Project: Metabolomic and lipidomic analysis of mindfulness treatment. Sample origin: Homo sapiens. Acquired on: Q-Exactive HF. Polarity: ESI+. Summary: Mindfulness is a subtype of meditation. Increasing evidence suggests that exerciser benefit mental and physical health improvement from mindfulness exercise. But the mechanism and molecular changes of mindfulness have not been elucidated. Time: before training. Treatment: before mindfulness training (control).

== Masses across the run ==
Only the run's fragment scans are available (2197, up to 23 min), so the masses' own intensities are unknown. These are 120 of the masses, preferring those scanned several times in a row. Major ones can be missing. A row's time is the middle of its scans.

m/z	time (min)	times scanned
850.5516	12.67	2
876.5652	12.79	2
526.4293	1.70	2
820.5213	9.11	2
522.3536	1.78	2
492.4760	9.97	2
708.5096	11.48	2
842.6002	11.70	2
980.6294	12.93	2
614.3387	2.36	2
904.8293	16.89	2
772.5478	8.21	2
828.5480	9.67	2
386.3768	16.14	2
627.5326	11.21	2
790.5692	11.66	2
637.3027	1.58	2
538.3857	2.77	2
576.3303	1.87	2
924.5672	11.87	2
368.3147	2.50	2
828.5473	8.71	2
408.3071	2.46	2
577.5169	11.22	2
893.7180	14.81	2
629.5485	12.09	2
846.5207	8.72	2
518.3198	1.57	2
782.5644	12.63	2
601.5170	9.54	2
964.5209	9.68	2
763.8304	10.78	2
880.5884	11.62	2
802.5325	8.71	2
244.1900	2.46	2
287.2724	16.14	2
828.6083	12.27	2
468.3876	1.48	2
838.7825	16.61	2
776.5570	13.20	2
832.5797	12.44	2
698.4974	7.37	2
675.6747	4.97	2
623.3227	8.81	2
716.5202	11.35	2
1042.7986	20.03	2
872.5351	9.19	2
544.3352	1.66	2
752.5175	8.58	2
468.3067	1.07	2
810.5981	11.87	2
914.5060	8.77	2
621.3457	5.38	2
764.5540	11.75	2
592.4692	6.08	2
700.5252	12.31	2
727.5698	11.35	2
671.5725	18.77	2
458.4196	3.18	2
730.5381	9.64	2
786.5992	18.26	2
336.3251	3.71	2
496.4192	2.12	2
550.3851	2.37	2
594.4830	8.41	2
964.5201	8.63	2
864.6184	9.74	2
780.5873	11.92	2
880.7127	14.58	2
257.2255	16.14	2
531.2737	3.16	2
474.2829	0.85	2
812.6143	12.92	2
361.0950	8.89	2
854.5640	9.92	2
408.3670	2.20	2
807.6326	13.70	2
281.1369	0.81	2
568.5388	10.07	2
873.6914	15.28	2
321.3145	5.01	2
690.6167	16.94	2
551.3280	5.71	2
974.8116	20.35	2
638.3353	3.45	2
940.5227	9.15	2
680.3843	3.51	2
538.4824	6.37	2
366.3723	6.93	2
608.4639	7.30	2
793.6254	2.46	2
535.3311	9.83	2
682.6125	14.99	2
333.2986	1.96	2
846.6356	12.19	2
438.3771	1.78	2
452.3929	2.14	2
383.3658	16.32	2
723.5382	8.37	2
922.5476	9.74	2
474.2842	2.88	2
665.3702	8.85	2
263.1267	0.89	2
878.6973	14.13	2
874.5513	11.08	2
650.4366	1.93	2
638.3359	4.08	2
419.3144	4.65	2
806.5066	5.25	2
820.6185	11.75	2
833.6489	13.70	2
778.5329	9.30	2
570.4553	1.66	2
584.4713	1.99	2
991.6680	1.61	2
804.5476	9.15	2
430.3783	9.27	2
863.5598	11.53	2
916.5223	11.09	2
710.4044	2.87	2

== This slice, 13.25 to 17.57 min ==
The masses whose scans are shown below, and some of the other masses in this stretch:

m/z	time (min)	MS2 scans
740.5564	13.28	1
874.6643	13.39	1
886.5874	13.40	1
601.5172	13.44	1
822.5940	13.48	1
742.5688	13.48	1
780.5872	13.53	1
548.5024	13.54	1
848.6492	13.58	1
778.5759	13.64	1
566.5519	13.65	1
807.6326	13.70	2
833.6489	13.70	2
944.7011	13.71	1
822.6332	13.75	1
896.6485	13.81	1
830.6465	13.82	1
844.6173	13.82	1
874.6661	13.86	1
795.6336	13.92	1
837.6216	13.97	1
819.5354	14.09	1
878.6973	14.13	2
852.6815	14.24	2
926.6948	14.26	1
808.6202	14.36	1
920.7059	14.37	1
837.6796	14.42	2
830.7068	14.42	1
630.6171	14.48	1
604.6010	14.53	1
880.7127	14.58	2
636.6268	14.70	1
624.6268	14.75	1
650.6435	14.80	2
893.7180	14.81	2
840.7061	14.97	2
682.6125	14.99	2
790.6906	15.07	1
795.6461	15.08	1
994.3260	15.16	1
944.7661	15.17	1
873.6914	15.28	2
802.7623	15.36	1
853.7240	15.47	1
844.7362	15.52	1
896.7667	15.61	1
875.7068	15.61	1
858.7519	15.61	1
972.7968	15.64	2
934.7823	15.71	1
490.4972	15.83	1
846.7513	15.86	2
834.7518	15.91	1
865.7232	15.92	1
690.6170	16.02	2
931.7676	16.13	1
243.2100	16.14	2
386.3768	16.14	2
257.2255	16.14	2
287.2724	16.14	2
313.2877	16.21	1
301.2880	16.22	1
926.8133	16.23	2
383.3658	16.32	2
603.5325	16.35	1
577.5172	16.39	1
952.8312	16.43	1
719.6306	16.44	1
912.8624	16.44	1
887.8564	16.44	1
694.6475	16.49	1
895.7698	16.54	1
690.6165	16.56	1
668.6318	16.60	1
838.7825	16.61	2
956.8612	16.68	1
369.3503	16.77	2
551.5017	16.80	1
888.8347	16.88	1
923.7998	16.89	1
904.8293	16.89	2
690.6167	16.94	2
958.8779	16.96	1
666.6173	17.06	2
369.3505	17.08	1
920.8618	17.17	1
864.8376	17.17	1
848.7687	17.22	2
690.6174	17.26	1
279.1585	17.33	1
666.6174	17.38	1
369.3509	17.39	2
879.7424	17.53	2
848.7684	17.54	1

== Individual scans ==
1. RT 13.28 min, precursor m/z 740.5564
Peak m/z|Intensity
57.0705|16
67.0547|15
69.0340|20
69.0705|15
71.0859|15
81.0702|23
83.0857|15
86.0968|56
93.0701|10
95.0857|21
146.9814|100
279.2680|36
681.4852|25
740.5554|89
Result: Ion C40H80NNaO7P+, likely [M+Na]+ of C40H80NO7P; structure open. Class: Glycerophospholipids.
Fragment ions:
- 57.0705: C4H9+
- 67.0547: C5H7+
- 69.0340: C4H5O+
- 69.0705: C5H9+
- 71.0859: C5H11+
- 81.0702: C6H9+
- 83.0857: C6H11+
- 86.0968: C5H12N+
- 93.0701: C7H9+
- 95.0857: C7H11+
- 146.9814: C2H5NaO4P+
- 279.2680: C19H35O+
- 681.4852: C37H71NaO7P+ (loss of C3H9N)
- 740.5554: C40H80NNaO7P+ precursor

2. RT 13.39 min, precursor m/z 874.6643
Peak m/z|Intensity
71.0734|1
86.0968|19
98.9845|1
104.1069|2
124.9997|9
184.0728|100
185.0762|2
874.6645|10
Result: Lipid: PC O-44:7 (C52H92NO7P, [M+H]+).
Fragment ions:
- 86.0968: C5H12N+
- 124.9997: C2H6O4P+
- 184.0728: C5H15NO4P+
- 874.6645: C52H93NO7P+ precursor

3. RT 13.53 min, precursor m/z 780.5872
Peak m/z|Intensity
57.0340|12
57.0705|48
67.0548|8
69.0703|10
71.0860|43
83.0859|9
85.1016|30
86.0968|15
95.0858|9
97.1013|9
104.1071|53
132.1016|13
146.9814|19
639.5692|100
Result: Best ion formula, uncertain: C45H83NO7P+. Class: Glycerophospholipids.
Fragment ions:
- 57.0340: C3H5O+
- 57.0705: C4H9+
- 67.0548: C5H7+
- 69.0703: C5H9+
- 71.0860: C5H11+
- 83.0859: C6H11+
- 85.1016: C6H13+
- 86.0968: C5H12N+
- 95.0858: C7H11+
- 97.1013: C7H13+
- 104.1071: C5H14NO+
- 132.1016: C6H14NO2+
- 639.5692: C43H75O3+

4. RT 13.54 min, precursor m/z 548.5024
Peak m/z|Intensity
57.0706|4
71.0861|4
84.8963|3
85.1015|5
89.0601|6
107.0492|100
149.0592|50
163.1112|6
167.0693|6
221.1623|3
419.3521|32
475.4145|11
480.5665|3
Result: Likely Irganox 1076, CCCCCCCCCCCCCCCCCCOC(=O)CCc1cc(C(C)(C)C)c(O)c(C(C)(C)C)c1 or a close isomer (C35H62O3, [M+NH4]+). Class: Fatty Acyls.
Fragment ions:
- 85.1015: C6H13+
- 107.0492: C7H7O+
- 149.0592: C9H9O2+
- 163.1112: C11H15O+
- 419.3521: C27H47O3+
- 475.4145: C31H55O3+ (loss of C4H11N)

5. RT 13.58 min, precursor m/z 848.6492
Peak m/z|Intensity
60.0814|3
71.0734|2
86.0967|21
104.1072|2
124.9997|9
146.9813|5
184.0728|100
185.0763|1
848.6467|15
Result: Ion C50H91NO7P+, likely [M+H]+ of C50H90NO7P; structure open.
Fragment ions:
- 86.0967: C5H12N+
- 124.9997: C2H6O4P+
- 184.0728: C5H15NO4P+
- 848.6467: C50H91NO7P+ precursor

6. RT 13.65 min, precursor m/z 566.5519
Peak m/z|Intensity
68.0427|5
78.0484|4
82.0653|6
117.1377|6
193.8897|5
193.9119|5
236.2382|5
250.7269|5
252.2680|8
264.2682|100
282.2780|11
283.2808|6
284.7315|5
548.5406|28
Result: Probably Cer 36:1;O2, C36H71NO3, as [M+H]+.
Fragment ions:
- 82.0653: C5H8N+
- 236.2382: C16H30N+
- 252.2680: C17H34N+
- 264.2682: C18H34N+
- 548.5406: C36H70NO2+ (loss of H2O)

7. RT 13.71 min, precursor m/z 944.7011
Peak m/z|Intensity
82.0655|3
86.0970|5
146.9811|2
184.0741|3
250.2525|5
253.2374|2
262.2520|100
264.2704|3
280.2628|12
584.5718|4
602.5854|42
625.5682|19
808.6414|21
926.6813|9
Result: Tentatively the lipid Hex2Cer 40:2;O2 (C52H97NO13, [M+H]+).
Fragment ions:
- 86.0970: C5H12N+
- 250.2525: C17H32N+
- 262.2520: C18H32N+
- 280.2628: C18H34NO+
- 602.5854: C40H76NO2+
- 808.6414: C48H88O9+•

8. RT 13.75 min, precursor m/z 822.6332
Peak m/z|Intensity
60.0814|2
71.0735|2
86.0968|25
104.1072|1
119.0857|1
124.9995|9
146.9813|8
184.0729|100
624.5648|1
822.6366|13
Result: Probably PC O-40:5, C48H88NO7P, as [M+H]+.
Fragment ions:
- 86.0968: C5H12N+
- 124.9995: C2H6O4P+
- 184.0729: C5H15NO4P+
- 822.6366: C48H89NO7P+ precursor

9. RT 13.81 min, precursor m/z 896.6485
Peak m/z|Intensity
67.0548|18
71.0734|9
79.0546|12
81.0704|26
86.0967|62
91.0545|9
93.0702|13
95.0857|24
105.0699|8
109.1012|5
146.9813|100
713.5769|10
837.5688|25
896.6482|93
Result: Probably PC O-44:7, C52H92NO7P, as [M+Na]+. Another ion of the same compound would help confirm this.
Fragment ions:
- 67.0548: C5H7+
- 79.0546: C6H7+
- 81.0704: C6H9+
- 86.0967: C5H12N+
- 91.0545: C7H7+
- 93.0702: C7H9+
- 95.0857: C7H11+
- 105.0699: C8H9+
- 109.1012: C8H13+
- 146.9813: C2H5NaO4P+
- 896.6482: C52H92NNaO7P+ precursor

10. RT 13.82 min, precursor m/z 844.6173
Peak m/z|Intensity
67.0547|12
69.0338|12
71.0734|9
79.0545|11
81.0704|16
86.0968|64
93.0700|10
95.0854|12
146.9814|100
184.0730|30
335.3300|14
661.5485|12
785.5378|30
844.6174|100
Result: Comes out with scan 8, and together they fit one molecule, C48H88NO7P, as [M+H]+ there and [M+Na]+ here. Probably PC O-40:5, C48H88NO7P, as [M+Na]+. Another ion of the same compound would help confirm this.
Fragment ions:
- 67.0547: C5H7+
- 69.0338: C4H5O+
- 79.0545: C6H7+
- 81.0704: C6H9+
- 86.0968: C5H12N+
- 93.0700: C7H9+
- 95.0854: C7H11+
- 146.9814: C2H5NaO4P+
- 844.6174: C48H88NNaO7P+ precursor

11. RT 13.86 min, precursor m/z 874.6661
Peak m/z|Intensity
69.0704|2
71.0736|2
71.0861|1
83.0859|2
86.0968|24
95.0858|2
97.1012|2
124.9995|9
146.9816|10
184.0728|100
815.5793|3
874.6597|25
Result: Comes out with scan 9, and together they fit one molecule, C52H92NO7P, as [M+Na]+ there and [M+H]+ here. That would make the ion C52H93NO7P+.
Fragment ions:
- 86.0968: C5H12N+
- 124.9995: C2H6O4P+
- 184.0728: C5H15NO4P+
- 874.6597: C52H93NO7P+ precursor

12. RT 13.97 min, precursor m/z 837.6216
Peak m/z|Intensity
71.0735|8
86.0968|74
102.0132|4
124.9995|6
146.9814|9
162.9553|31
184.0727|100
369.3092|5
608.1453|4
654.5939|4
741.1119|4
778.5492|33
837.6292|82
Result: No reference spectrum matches. No confident formula. Losses from the precursor: C3H9N to 778.5492. Small ions: 86.0968 C5H12N+.

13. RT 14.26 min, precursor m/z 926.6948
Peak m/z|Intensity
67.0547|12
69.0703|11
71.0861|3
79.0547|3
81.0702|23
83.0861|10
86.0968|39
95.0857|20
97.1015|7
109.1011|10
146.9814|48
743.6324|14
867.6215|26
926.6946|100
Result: Probably PC O-46:6, C54H98NO7P, as [M+Na]+. Another ion of the same compound would help confirm this.
Fragment ions:
- 67.0547: C5H7+
- 69.0703: C5H9+
- 71.0861: C5H11+
- 79.0547: C6H7+
- 81.0702: C6H9+
- 83.0861: C6H11+
- 86.0968: C5H12N+
- 95.0857: C7H11+
- 97.1015: C7H13+
- 109.1011: C8H13+
- 146.9814: C2H5NaO4P+
- 867.6215: C51H89NaO7P+ (loss of C3H9N)
- 926.6946: C54H98NNaO7P+ precursor

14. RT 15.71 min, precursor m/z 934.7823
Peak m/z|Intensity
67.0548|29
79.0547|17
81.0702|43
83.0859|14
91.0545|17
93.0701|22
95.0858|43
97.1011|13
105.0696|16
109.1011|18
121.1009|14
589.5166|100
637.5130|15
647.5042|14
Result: The ion is C60H104NO6+.
Fragment ions:
- 67.0548: C5H7+
- 79.0547: C6H7+
- 81.0702: C6H9+
- 83.0859: C6H11+
- 91.0545: C7H7+
- 93.0701: C7H9+
- 95.0858: C7H11+
- 97.1011: C7H13+
- 105.0696: C8H9+
- 109.1011: C8H13+
- 121.1009: C9H13+
- 647.5042: C43H67O4+

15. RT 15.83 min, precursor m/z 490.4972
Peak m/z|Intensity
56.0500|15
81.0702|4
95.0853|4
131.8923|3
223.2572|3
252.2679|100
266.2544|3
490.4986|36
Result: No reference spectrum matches. Tentative formulas, best first: C33H64NO+ 0.84. Assuming C33H64NO+: fragment formulas: 252.2679 C17H34N+, 81.0702 C6H9+, 56.0500 C3H6N+.

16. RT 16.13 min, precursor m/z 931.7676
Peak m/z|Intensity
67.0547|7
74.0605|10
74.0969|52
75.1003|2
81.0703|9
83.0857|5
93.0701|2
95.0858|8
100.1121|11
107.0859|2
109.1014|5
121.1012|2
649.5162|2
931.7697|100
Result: Best ion formula, uncertain: C59H104NaO6+.

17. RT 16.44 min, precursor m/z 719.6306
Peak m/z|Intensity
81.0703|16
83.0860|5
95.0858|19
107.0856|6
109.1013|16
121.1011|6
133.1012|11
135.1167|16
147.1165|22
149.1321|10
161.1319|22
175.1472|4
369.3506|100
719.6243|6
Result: [M+H]+ of C49H82O3; a weak lead is CCCCCc1oc(CCCCCCCCCCC(=O)OC2CCC3(C)C(=CCC4C3CCC3(C)C(C(C)CCCC(C)C)CCC43)C2)c(C)c1C or something close to it.
Fragment ions:
- 81.0703: C6H9+
- 83.0860: C6H11+
- 95.0858: C7H11+
- 107.0856: C8H11+
- 109.1013: C8H13+
- 121.1011: C9H13+
- 133.1012: C10H13+
- 135.1167: C10H15+
- 147.1165: C11H15+
- 149.1321: C11H17+
- 161.1319: C12H17+
- 369.3506: C27H45+
Structure candidates for C49H82O3 [M+H]+, most likely first:
- 22% CCCCCc1oc(CCCCCCCCCCC(=O)OC2CCC3(C)C(=CCC4C3CCC3(C)C(C(C)CCCC(C)C)CCC43)C2)c(C)c1C
- 11% CCCc1oc(CCCCCCCCCCCCC(=O)OC2CCC3(C)C(=CCC4C3CCC3(C)C(C(C)CCCC(C)C)CCC43)C2)c(C)c1C
- 67% none of these

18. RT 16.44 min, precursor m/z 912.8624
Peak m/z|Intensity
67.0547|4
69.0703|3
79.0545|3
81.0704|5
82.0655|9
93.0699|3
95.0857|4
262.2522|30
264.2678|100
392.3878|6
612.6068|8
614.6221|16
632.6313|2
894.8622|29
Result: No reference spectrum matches. No confident formula. Small ions: 82.0655 C5H8N+, 81.0704 C6H9+.

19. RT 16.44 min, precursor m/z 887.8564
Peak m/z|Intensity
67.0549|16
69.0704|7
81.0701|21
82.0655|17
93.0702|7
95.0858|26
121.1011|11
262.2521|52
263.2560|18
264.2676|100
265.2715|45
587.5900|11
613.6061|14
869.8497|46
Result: Best ion formula, uncertain: C58H112NO4+. The selected precursor is its M+1 isotope peak.

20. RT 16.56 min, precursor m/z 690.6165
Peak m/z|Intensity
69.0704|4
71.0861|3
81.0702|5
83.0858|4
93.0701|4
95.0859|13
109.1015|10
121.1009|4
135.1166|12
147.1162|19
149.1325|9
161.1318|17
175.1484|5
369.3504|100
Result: Best ion formula, uncertain: C45H81NNaO2+. Another ion of the same compound would help confirm this.
Fragment ions:
- 81.0702: C6H9+
- 93.0701: C7H9+
- 95.0859: C7H11+
- 109.1015: C8H13+
- 135.1166: C10H15+
- 147.1162: C11H15+
- 149.1325: C11H17+
- 161.1318: C12H17+
- 175.1484: C13H19+

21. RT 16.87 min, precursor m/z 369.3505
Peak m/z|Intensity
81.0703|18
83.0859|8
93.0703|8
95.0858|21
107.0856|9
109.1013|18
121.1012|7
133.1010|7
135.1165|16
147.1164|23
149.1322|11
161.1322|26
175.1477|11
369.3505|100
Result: The ion is C27H45+.
Fragment ions:
- 81.0703: C6H9+
- 83.0859: C6H11+
- 93.0703: C7H9+
- 95.0858: C7H11+
- 107.0856: C8H11+
- 109.1013: C8H13+
- 121.1012: C9H13+
- 133.1010: C10H13+
- 135.1165: C10H15+
- 147.1164: C11H15+
- 149.1322: C11H17+
- 161.1322: C12H17+
- 175.1477: C13H19+
- 369.3505: C27H45+ precursor

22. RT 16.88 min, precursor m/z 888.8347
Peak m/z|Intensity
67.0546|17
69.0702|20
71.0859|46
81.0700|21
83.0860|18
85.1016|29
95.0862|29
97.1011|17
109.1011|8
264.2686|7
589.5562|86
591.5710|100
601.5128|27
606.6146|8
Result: Best ion formula, uncertain: C57H110NO5+.
Fragment ions:
- 67.0546: C5H7+
- 69.0702: C5H9+
- 71.0859: C5H11+
- 81.0700: C6H9+
- 83.0860: C6H11+
- 85.1016: C6H13+
- 95.0862: C7H11+
- 97.1011: C7H13+
- 109.1011: C8H13+
- 264.2686: C18H34N+
- 589.5562: C39H73O3+
- 591.5710: C39H75O3+

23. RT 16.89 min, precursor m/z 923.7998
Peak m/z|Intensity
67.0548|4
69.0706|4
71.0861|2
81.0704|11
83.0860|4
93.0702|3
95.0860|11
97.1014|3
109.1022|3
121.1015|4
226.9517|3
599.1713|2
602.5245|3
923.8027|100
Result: Best ion formula, uncertain: C58H108NaO6+.
Fragment ions:
- 67.0548: C5H7+
- 69.0706: C5H9+
- 71.0861: C5H11+
- 81.0704: C6H9+
- 83.0860: C6H11+
- 93.0702: C7H9+
- 95.0860: C7H11+
- 97.1014: C7H13+
- 109.1022: C8H13+
- 121.1015: C9H13+
- 923.8027: C58H108NaO6+ precursor

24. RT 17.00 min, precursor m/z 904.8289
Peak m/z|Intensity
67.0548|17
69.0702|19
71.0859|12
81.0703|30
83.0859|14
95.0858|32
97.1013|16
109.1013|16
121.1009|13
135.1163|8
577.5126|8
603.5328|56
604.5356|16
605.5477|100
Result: triacylglycerol; TG 54:2; C57H106O6; [M+NH4]+.
Fragment ions:
- 67.0548: C5H7+
- 69.0702: C5H9+
- 71.0859: C5H11+
- 81.0703: C6H9+
- 83.0859: C6H11+
- 95.0858: C7H11+
- 97.1013: C7H13+
- 109.1013: C8H13+
- 121.1009: C9H13+
- 135.1163: C10H15+
- 603.5328: C39H71O4+

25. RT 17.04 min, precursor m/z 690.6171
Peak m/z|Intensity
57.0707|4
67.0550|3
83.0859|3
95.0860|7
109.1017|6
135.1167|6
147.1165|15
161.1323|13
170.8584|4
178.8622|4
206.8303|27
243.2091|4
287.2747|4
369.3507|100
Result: [M+NH4]+ of CE 20:4, C47H76O2 (rule-based lipid annotation).
Fragment ions:
- 57.0707: C4H9+
- 95.0860: C7H11+
- 109.1017: C8H13+
- 135.1167: C10H15+
- 147.1165: C11H15+
- 161.1323: C12H17+
- 369.3507: C27H45+

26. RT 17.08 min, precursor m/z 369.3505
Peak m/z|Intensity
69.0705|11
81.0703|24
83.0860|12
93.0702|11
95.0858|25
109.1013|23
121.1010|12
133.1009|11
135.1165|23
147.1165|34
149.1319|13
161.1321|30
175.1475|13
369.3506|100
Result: The ion is C27H45+.
Fragment ions:
- 69.0705: C5H9+
- 81.0703: C6H9+
- 83.0860: C6H11+
- 93.0702: C7H9+
- 95.0858: C7H11+
- 109.1013: C8H13+
- 121.1010: C9H13+
- 133.1009: C10H13+
- 135.1165: C10H15+
- 147.1165: C11H15+
- 149.1319: C11H17+
- 161.1321: C12H17+
- 175.1475: C13H19+
- 369.3506: C27H45+ precursor

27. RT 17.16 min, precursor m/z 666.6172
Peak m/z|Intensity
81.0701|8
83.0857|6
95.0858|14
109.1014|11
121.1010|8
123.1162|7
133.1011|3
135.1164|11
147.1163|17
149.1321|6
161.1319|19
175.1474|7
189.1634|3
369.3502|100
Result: cholesteryl ester; CE 18:2; C45H76O2; [M+NH4]+.
Fragment ions:
- 81.0701: C6H9+
- 83.0857: C6H11+
- 95.0858: C7H11+
- 109.1014: C8H13+
- 121.1010: C9H13+
- 123.1162: C9H15+
- 135.1164: C10H15+
- 147.1163: C11H15+
- 149.1321: C11H17+
- 161.1319: C12H17+
- 175.1474: C13H19+

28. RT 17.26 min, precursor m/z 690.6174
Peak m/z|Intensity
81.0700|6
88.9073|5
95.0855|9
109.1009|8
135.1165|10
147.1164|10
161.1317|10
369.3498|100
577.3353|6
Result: cholesteryl ester; CE 20:4; C47H76O2; [M+NH4]+. Double-bond position and branching are not determined.
Fragment ions:
- 81.0700: C6H9+
- 95.0855: C7H11+
- 109.1009: C8H13+
- 135.1165: C10H15+
- 147.1164: C11H15+
- 161.1317: C12H17+

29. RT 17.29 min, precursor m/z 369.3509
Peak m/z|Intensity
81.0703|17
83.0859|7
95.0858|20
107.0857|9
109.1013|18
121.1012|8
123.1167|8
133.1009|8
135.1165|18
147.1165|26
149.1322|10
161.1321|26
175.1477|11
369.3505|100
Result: The ion is C27H45+. Class: Steroids and steroid derivatives.
Fragment ions:
- 81.0703: C6H9+
- 83.0859: C6H11+
- 95.0858: C7H11+
- 107.0857: C8H11+
- 109.1013: C8H13+
- 121.1012: C9H13+
- 123.1167: C9H15+
- 133.1009: C10H13+
- 135.1165: C10H15+
- 147.1165: C11H15+
- 149.1322: C11H17+
- 161.1321: C12H17+
- 175.1477: C13H19+
- 369.3505: C27H45+ precursor

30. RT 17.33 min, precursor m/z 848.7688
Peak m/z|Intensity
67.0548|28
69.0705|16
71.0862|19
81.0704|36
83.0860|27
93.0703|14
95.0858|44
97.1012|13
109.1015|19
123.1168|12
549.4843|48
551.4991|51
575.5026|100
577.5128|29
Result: Lipid: TG 50:2 (C53H98O6, [M+NH4]+).
Fragment ions:
- 67.0548: C5H7+
- 69.0705: C5H9+
- 71.0862: C5H11+
- 81.0704: C6H9+
- 83.0860: C6H11+
- 93.0703: C7H9+
- 95.0858: C7H11+
- 97.1012: C7H13+
- 109.1015: C8H13+
- 123.1168: C9H15+
- 575.5026: C37H67O4+

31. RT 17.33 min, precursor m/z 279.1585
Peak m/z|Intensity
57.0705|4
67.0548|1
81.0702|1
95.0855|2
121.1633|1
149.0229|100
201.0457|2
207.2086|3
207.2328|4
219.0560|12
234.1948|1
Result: Tentative: Dibutyl phthalate (C16H22O4, [M+H]+), O(CCCC)C(=O)c1ccccc1C(=O)OCCCC, or a close isomer. Belongs to Benzenoids > Benzene and substituted derivatives.
Fragment ions:
- 57.0705: C4H9+
- 67.0548: C5H7+
- 81.0702: C6H9+
- 95.0855: C7H11+
- 149.0229: C8H5O3+

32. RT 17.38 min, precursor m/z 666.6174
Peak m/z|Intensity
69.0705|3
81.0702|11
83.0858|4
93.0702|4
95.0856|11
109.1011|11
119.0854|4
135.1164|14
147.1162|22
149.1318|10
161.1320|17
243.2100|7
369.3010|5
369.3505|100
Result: [M+NH4]+ of CE 18:2, C45H76O2 (rule-based lipid annotation).
Fragment ions:
- 81.0702: C6H9+
- 83.0858: C6H11+
- 95.0856: C7H11+
- 109.1011: C8H13+
- 135.1164: C10H15+
- 147.1162: C11H15+
- 149.1318: C11H17+
- 161.1320: C12H17+
- 243.2100: C18H27+
- 369.3505: C27H45+

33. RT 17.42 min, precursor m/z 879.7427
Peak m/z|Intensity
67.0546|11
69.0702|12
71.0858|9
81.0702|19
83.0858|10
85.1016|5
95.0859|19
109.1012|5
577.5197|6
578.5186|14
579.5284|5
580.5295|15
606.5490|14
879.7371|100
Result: Best ion formula, uncertain: C55H100NaO6+.
Fragment ions:
- 67.0546: C5H7+
- 69.0702: C5H9+
- 71.0858: C5H11+
- 81.0702: C6H9+
- 83.0858: C6H11+
- 85.1016: C6H13+
- 95.0859: C7H11+
- 109.1012: C8H13+
- 577.5197: C37H69O4+
- 879.7371: C55H100NaO6+ precursor

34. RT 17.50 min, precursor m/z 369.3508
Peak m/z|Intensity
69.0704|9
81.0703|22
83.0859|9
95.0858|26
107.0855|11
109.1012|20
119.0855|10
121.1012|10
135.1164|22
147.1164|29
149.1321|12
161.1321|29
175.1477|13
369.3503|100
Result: The ion is C27H45+.
Fragment ions:
- 69.0704: C5H9+
- 81.0703: C6H9+
- 83.0859: C6H11+
- 95.0858: C7H11+
- 107.0855: C8H11+
- 109.1012: C8H13+
- 119.0855: C9H11+
- 121.1012: C9H13+
- 135.1164: C10H15+
- 147.1164: C11H15+
- 149.1321: C11H17+
- 161.1321: C12H17+
- 175.1477: C13H19+
- 369.3503: C27H45+ precursor

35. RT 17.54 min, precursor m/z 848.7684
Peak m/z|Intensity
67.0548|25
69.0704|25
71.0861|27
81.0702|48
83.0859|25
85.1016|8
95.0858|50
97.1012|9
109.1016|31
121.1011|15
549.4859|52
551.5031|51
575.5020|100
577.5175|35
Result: triacylglycerol; TG 50:2; C53H98O6; [M+NH4]+.
Fragment ions:
- 67.0548: C5H7+
- 69.0704: C5H9+
- 71.0861: C5H11+
- 81.0702: C6H9+
- 83.0859: C6H11+
- 85.1016: C6H13+
- 95.0858: C7H11+
- 97.1012: C7H13+
- 109.1016: C8H13+
- 121.1011: C9H13+
- 549.4859: C35H65O4+
- 551.5031: C35H67O4+
- 575.5020: C37H67O4+
- 577.5175: C37H69O4+

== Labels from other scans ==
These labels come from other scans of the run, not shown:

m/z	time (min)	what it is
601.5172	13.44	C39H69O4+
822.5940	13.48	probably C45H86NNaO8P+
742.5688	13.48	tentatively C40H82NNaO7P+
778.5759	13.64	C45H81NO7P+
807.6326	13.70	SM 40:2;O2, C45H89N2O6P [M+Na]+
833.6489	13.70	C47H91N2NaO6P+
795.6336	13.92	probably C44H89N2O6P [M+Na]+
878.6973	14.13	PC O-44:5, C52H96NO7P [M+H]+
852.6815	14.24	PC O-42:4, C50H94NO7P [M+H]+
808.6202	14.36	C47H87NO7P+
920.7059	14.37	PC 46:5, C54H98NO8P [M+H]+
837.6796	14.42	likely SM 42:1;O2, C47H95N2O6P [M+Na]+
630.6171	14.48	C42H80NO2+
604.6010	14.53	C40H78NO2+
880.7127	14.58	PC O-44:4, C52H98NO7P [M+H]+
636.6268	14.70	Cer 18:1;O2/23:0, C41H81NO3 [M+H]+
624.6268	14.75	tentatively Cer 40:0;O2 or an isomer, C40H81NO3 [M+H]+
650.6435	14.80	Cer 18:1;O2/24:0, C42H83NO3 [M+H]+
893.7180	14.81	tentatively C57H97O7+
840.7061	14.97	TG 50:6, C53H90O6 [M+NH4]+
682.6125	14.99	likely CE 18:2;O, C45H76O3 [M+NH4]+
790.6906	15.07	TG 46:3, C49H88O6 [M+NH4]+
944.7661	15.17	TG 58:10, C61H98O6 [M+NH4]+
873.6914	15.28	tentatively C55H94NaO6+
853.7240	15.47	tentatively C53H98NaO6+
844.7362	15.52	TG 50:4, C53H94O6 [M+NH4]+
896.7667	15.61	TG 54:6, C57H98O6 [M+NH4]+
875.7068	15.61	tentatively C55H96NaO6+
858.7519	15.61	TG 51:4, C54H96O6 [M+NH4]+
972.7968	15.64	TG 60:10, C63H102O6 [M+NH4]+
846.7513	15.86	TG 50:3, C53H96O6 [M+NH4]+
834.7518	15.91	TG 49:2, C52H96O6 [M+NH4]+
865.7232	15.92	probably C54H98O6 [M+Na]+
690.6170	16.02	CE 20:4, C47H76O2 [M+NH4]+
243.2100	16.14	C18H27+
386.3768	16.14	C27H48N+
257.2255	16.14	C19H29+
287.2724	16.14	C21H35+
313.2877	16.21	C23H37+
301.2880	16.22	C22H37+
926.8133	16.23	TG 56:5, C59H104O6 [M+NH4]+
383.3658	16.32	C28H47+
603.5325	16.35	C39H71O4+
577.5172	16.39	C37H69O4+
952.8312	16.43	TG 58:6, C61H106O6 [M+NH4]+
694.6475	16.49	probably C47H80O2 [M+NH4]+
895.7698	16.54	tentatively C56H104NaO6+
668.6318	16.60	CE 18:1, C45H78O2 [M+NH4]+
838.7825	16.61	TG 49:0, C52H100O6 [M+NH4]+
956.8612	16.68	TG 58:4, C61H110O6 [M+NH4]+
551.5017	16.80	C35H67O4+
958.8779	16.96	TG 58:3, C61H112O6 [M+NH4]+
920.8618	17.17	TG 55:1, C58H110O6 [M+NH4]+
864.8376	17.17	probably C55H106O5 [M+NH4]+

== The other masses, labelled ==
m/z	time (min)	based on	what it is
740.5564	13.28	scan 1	probably C40H80NO7P [M+Na]+
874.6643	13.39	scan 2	PC O-44:7, C52H92NO7P [M+H]+
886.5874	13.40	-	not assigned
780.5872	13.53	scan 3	tentatively C45H83NO7P+
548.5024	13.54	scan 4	likely Irganox 1076 or an isomer, C35H62O3 [M+NH4]+, usually a lab contaminant
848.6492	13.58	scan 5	probably C50H90NO7P [M+H]+
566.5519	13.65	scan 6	likely Cer 36:1;O2, C36H71NO3 [M+H]+
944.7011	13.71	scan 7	tentatively Hex2Cer 40:2;O2, C52H97NO13 [M+H]+
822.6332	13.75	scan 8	likely PC O-40:5, C48H88NO7P [M+H]+
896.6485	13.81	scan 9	likely PC O-44:7, C52H92NO7P [M+Na]+
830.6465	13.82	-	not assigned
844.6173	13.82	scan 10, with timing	probably [M+Na]+ of the molecule that gives 822.6332 (likely PC O-40:5)
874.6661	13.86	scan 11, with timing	probably [M+H]+ of the molecule that gives 896.6485 (likely PC O-44:7)
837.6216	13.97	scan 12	not assigned
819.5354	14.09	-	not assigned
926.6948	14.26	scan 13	likely PC O-46:6, C54H98NO7P [M+Na]+
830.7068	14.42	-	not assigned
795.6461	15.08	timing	probably [M+Na]+ of the molecule that gives 790.6906 (TG 46:3)
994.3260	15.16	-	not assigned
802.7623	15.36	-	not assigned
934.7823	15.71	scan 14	C60H104NO6+
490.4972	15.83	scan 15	not assigned
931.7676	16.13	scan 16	tentatively C59H104NaO6+
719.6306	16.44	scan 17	tentatively CCCCCc1oc(CCCCCCCCCCC(=O)OC2CCC3(C)C(=CCC4C3CCC3(C)C(C(C)CCCC(C)C)CCC43)C2)c(C)c1C or an isomer, C49H82O3 [M+H]+
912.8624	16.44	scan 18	not assigned
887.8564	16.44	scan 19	perhaps an isotope peak of C58H112NO4+
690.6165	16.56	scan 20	tentatively C45H81NNaO2+
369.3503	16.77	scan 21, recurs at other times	C27H45+ (perhaps background, or a peak's tail)
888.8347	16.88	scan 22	tentatively C57H110NO5+
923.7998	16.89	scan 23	tentatively C58H108NaO6+
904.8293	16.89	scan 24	TG 54:2, C57H106O6 [M+NH4]+
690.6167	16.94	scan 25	CE 20:4, C47H76O2 [M+NH4]+
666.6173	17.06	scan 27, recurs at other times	CE 18:2, C45H76O2 [M+NH4]+ (perhaps background, or a peak's tail)
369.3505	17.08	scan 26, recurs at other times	C27H45+ (perhaps background, or a peak's tail)
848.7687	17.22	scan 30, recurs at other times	TG 50:2, C53H98O6 [M+NH4]+ (perhaps background, or a peak's tail)
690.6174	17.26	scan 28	CE 20:4, C47H76O2 [M+NH4]+
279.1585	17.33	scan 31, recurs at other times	tentatively Dibutyl phthalate or an isomer, C16H22O4 [M+H]+, usually a lab contaminant (perhaps background, or a peak's tail)
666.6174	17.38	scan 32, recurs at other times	CE 18:2, C45H76O2 [M+NH4]+ (perhaps background, or a peak's tail)
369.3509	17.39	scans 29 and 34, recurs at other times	C27H45+ (perhaps background, or a peak's tail)
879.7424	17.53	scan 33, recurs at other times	tentatively C55H100NaO6+ (perhaps background, or a peak's tail)
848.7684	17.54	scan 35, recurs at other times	TG 50:2, C53H98O6 [M+NH4]+ (perhaps background, or a peak's tail)

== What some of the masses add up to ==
- At 13.75 min, 2 masses probably come from one molecule, likely PC O-40:5 (C48H88NO7P): 822.6332 [M+H]+ and 844.6173 [M+Na]+.
- At 13.81 min, 2 masses probably come from one molecule, likely PC O-44:7 (C52H92NO7P): 896.6485 [M+Na]+ and 874.6661 [M+H]+.
- At 15.07 min, 2 masses probably come from one molecule, TG 46:3 (C49H88O6): 790.6906 [M+NH4]+ and 795.6461 [M+Na]+.